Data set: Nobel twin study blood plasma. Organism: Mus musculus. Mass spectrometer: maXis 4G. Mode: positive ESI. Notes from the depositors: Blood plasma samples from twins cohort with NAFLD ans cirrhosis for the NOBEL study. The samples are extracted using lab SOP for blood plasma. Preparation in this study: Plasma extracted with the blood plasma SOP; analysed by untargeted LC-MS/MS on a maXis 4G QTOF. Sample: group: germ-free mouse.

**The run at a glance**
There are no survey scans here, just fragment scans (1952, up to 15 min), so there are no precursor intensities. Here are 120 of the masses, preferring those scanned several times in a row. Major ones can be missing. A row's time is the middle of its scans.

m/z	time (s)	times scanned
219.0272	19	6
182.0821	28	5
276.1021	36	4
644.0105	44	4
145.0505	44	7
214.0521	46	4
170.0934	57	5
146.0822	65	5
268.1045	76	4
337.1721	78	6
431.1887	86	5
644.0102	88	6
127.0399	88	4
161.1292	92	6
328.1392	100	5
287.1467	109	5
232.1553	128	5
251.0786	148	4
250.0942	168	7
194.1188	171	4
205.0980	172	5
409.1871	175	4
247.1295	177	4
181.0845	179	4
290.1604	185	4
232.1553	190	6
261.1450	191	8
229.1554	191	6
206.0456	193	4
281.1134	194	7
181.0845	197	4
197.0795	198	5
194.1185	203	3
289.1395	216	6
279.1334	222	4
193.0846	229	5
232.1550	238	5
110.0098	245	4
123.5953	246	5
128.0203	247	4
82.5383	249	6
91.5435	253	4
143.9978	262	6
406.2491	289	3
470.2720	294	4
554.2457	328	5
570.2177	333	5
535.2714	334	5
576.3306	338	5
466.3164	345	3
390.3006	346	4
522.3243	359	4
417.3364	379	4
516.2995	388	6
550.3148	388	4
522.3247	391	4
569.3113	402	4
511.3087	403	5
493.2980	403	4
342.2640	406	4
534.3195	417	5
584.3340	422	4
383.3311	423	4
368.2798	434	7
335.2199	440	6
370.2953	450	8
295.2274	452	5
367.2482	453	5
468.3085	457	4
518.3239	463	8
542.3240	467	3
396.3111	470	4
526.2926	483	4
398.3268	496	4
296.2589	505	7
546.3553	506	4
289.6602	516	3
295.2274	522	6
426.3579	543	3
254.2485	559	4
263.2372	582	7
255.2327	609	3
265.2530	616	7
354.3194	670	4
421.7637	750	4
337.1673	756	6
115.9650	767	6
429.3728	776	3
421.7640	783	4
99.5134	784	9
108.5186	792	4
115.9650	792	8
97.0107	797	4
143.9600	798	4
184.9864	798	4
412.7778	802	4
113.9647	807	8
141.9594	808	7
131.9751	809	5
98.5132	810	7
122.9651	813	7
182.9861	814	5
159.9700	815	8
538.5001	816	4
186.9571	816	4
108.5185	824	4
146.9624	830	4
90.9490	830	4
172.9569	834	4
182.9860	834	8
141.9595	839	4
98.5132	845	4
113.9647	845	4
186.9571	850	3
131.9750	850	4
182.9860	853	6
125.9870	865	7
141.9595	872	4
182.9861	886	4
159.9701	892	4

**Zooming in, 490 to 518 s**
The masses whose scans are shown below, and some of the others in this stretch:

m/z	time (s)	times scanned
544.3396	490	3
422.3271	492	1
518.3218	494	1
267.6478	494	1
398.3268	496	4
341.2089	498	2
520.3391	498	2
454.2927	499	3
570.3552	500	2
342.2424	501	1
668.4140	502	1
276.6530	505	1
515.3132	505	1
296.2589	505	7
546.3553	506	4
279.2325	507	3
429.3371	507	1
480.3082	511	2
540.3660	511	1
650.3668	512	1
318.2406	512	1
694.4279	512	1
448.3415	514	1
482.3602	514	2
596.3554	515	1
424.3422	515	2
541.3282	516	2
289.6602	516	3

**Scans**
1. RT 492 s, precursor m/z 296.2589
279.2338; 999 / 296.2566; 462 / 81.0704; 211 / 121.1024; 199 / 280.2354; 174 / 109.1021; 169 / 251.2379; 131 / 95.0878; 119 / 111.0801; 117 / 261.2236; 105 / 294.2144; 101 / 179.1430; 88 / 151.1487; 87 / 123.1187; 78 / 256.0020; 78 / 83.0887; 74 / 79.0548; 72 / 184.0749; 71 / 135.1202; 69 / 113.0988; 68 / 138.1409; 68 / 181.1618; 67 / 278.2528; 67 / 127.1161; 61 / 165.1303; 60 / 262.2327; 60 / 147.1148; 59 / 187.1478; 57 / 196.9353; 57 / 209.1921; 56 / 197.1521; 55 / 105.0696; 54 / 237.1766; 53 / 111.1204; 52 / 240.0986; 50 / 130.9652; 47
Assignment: The ion is C18H34NO2+.
Peak assignments: 79.0548 C6H7+ | 81.0704 C6H9+ | 109.1021 C8H13+ | 121.1024 C9H13+ | 151.1487 C11H19+ | 209.1921 C14H25O+ (C4H9NO lost) | 251.2379 C17H31O+ (CH3NO lost) | 261.2236 C18H29O+ (H2O + NH3 lost) | 279.2338 C18H31O2+ (NH3 lost)

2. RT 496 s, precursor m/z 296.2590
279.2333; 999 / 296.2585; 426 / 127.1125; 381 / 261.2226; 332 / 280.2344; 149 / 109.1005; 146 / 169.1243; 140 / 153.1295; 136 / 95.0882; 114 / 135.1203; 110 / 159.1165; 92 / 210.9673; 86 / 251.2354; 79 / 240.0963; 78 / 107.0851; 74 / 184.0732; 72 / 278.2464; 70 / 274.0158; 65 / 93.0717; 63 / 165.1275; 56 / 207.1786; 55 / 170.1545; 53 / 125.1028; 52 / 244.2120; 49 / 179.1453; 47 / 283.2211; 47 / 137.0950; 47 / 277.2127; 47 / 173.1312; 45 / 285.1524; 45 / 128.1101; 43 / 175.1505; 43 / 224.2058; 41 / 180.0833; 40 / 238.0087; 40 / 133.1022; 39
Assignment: The ion is C18H34NO2+.
Peak assignments: 127.1125 C8H15O+ | 169.1243 C10H17O2+ | 170.1545 C10H20NO+ | 261.2226 C18H29O+ (H2O + NH3 lost) | 279.2333 C18H31O2+ (NH3 lost) | 296.2585 C18H34NO2+ precursor

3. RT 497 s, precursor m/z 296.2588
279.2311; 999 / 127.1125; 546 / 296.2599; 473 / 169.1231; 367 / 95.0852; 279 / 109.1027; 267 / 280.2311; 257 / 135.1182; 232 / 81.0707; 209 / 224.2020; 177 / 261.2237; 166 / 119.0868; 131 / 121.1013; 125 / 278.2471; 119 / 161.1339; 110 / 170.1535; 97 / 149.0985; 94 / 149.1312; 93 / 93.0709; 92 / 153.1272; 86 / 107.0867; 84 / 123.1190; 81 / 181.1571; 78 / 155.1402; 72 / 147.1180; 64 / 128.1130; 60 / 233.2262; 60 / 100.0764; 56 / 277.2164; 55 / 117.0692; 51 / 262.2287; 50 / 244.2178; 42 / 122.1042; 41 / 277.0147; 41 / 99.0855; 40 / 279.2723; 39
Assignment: The ion is C18H34NO2+.
Peak assignments: 81.0707 C6H9+ | 93.0709 C7H9+ | 95.0852 C7H11+ | 100.0764 C5H10NO+ | 107.0867 C8H11+ | 109.1027 C8H13+ | 119.0868 C9H11+ | 121.1013 C9H13+ | 127.1125 C8H15O+ | 135.1182 C10H15+ | 147.1180 C11H15+ | 161.1339 C12H17+ | 169.1231 C10H17O2+ | 224.2020 C14H26NO+ (C4H8O lost) | 261.2237 C18H29O+ (H2O + NH3 lost) | 296.2599 C18H34NO2+ precursor

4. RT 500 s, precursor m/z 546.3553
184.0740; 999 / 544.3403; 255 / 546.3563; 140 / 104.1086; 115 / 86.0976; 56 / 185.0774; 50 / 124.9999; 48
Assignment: Fragments are those of a lysophosphatidylcholine. Mass fits LPC 20:3, C28H52NO7P, as [M+H]+.
Peak assignments: 86.0976 C5H12N+ | 104.1086 C5H14NO+ | 124.9999 C2H6O4P+ | 184.0740 C5H15NO4P+ | 546.3563 C28H53NO7P+ precursor

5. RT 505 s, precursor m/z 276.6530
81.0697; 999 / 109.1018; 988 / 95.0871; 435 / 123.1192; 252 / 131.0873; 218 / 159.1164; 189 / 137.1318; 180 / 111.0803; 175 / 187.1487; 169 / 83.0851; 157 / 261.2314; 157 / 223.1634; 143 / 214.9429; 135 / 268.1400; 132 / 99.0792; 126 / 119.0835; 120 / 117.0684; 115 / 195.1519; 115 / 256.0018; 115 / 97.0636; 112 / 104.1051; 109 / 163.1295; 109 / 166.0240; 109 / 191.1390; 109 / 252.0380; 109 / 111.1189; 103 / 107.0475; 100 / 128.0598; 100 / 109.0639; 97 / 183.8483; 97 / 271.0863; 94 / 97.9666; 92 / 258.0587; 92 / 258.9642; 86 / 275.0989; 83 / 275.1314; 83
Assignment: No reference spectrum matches. No formula scored well.

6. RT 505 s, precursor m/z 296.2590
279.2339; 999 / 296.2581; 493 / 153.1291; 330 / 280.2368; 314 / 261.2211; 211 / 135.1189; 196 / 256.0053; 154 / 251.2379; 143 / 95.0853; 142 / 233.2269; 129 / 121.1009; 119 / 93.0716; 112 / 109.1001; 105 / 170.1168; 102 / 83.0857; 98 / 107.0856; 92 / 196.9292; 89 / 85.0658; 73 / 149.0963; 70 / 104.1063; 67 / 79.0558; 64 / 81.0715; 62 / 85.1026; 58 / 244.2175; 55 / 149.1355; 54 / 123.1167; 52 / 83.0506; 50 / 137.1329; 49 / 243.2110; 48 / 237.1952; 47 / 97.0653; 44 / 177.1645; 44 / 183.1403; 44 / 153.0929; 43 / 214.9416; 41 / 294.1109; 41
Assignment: The ion is C18H34NO2+.
Peak assignments: 79.0558 C6H7+ | 83.0506 C5H7O+ | 83.0857 C6H11+ | 85.0658 C5H9O+ | 85.1026 C6H13+ | 95.0853 C7H11+ | 97.0653 C6H9O+ | 107.0856 C8H11+ | 123.1167 C9H15+ | 137.1329 C10H17+ | 149.0963 C10H13O+ | 153.0929 C9H13O2+ | 153.1291 C10H17O+ | 177.1645 C13H21+ | 233.2269 C17H29+ (CH5NO2 lost) | 251.2379 C17H31O+ (CH3NO lost) | 279.2339 C18H31O2+ (NH3 lost) | 296.2581 C18H34NO2+ precursor

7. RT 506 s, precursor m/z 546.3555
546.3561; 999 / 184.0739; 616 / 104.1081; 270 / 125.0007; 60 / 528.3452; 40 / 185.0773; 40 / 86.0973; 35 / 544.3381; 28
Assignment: [M+H]+ of LPC 20:3, C28H52NO7P (rule-based lipid annotation). Double-bond position and branching are not determined.
Peak assignments: 86.0973 C5H12N+ | 104.1081 C5H14NO+ | 125.0007 C2H6O4P+ | 184.0739 C5H15NO4P+ | 546.3561 C28H53NO7P+ precursor

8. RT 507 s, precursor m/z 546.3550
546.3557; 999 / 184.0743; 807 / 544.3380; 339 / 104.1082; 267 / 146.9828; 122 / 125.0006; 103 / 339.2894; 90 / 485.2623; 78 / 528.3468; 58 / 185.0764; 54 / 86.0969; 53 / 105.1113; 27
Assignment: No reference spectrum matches. No formula scored well. By mass alone: 104.1082 C5H14NO+, 86.0969 C5H12N+. Possible markers: 104.1082 (choline).

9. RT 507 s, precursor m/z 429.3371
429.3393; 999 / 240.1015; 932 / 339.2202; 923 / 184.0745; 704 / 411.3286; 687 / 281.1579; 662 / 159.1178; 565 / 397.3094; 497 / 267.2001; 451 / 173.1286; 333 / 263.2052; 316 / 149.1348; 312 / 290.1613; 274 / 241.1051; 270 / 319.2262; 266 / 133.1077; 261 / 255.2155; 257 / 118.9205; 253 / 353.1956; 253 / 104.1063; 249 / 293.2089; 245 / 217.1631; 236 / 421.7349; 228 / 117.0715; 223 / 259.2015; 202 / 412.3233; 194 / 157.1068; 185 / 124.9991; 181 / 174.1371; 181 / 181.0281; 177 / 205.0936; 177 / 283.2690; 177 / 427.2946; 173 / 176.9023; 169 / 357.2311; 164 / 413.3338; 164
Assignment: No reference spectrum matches. No formula scored well. Losses from the precursor: H2O to 411.3286. By mass alone: 159.1178 C12H15+, 117.0715 C9H9+.

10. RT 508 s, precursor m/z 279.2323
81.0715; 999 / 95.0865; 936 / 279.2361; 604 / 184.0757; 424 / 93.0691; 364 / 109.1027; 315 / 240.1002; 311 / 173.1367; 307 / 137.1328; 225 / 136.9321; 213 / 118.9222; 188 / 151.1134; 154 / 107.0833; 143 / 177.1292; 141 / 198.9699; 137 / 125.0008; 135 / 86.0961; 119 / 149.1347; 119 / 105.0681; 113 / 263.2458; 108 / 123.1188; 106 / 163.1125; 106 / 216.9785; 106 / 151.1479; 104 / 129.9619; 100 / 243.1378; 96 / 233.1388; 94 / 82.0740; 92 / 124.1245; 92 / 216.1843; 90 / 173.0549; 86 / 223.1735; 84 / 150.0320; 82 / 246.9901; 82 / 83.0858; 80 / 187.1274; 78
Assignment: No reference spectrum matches. No formula scored well. By mass alone: 151.1134 C10H15O+, 137.1328 C10H17+, 109.1027 C8H13+, 95.0865 C7H11+, 83.0858 C6H11+.

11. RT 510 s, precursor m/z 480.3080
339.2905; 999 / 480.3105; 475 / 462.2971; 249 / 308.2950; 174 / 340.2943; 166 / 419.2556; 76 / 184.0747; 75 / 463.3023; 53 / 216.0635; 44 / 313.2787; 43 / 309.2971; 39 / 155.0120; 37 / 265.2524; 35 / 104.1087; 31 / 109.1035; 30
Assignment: The ion is C23H47NO7P+. Likely class: Glycerophospholipids. This scan alone may not settle the call.
Peak assignments: 184.0747 C5H15NO4P+ | 216.0635 C5H15NO6P+ | 339.2905 C21H39O3+ | 480.3105 C23H47NO7P+ precursor

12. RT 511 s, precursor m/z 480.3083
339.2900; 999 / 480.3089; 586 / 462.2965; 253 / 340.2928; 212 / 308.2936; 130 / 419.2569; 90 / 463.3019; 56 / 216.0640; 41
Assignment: [M+H]+ of LPE 18:1, C23H46NO7P (rule-based lipid annotation). Double-bond position and branching are not determined.
Peak assignments: 216.0640 C5H15NO6P+ | 339.2900 C21H39O3+ | 419.2569 C21H40O6P+ (C2H7NO lost) | 480.3089 C23H47NO7P+ precursor

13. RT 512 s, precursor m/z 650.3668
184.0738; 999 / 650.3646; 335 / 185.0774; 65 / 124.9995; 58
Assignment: Ion formula probably C31H57NO11P+.
Peak assignments: 184.0738 C5H15NO4P+ | 650.3646 C31H57NO11P+ precursor

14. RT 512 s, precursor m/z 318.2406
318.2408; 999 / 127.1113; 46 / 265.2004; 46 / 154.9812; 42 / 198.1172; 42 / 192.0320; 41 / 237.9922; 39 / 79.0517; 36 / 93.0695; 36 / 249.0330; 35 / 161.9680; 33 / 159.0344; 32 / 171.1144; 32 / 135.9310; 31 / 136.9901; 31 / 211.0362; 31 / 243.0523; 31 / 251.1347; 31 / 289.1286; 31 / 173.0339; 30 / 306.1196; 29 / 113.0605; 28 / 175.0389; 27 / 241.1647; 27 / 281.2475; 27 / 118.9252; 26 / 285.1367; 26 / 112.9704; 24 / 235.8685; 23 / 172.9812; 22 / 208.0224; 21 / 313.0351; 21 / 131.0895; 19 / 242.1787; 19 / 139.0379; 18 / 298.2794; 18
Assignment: The ion is C18H33NNaO2+. This ion alone may not settle the call.

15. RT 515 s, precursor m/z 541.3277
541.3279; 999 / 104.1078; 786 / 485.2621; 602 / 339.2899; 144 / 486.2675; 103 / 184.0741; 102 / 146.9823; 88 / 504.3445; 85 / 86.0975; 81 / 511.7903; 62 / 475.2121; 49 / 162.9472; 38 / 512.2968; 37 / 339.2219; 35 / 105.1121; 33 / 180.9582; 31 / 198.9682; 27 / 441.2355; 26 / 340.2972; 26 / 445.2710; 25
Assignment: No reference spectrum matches. No formula scored well. By mass alone: 104.1078 C5H14NO+, 86.0975 C5H12N+. Possible markers: 104.1078 (choline).

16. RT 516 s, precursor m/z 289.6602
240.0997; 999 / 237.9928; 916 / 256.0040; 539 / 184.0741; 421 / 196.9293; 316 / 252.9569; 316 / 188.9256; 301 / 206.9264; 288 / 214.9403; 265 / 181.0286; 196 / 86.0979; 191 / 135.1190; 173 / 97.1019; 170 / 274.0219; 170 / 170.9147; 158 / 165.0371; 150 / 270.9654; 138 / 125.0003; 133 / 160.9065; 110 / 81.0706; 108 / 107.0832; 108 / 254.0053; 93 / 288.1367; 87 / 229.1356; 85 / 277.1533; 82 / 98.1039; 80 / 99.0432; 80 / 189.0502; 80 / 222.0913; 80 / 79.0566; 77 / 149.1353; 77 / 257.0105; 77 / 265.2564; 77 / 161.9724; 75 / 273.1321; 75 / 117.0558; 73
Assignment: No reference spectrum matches. No formula scored well. By mass alone: 81.0706 C6H9+.

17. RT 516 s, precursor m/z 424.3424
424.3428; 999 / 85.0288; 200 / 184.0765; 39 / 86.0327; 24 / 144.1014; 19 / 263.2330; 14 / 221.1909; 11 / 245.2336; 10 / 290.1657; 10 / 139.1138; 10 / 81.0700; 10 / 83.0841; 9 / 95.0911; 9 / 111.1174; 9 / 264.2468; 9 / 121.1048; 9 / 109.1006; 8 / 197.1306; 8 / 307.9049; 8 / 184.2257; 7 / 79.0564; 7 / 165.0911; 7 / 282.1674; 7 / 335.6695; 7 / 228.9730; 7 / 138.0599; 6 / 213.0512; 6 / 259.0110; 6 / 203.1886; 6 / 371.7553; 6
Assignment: The ion is C25H46NO4+. Likely class: Fatty Acyls.
Peak assignments: 81.0700 C6H9+ | 85.0288 C4H5O2+ | 111.1174 C8H15+ | 221.1909 C15H25O+ | 424.3428 C25H46NO4+ precursor

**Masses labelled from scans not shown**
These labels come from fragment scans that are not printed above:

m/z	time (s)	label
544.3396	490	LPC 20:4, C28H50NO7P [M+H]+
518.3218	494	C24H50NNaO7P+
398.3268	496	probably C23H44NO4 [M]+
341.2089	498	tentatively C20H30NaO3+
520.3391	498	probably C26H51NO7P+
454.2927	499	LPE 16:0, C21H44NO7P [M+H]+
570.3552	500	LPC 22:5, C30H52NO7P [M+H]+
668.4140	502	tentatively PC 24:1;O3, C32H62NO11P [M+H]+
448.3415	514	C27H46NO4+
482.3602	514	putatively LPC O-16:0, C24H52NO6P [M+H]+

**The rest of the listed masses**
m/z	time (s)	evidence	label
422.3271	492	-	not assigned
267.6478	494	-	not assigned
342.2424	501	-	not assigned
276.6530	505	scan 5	not assigned
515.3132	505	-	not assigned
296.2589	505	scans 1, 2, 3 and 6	C18H34NO2+
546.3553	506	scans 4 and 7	LPC 20:3, C28H52NO7P [M+H]+
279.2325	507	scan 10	not assigned
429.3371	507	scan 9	not assigned
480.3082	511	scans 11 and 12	LPE 18:1, C23H46NO7P [M+H]+
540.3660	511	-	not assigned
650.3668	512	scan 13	tentatively C31H57NO11P+
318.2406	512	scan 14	probably C18H33NNaO2+
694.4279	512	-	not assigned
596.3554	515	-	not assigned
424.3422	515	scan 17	C25H46NO4+
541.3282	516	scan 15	not assigned
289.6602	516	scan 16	not assigned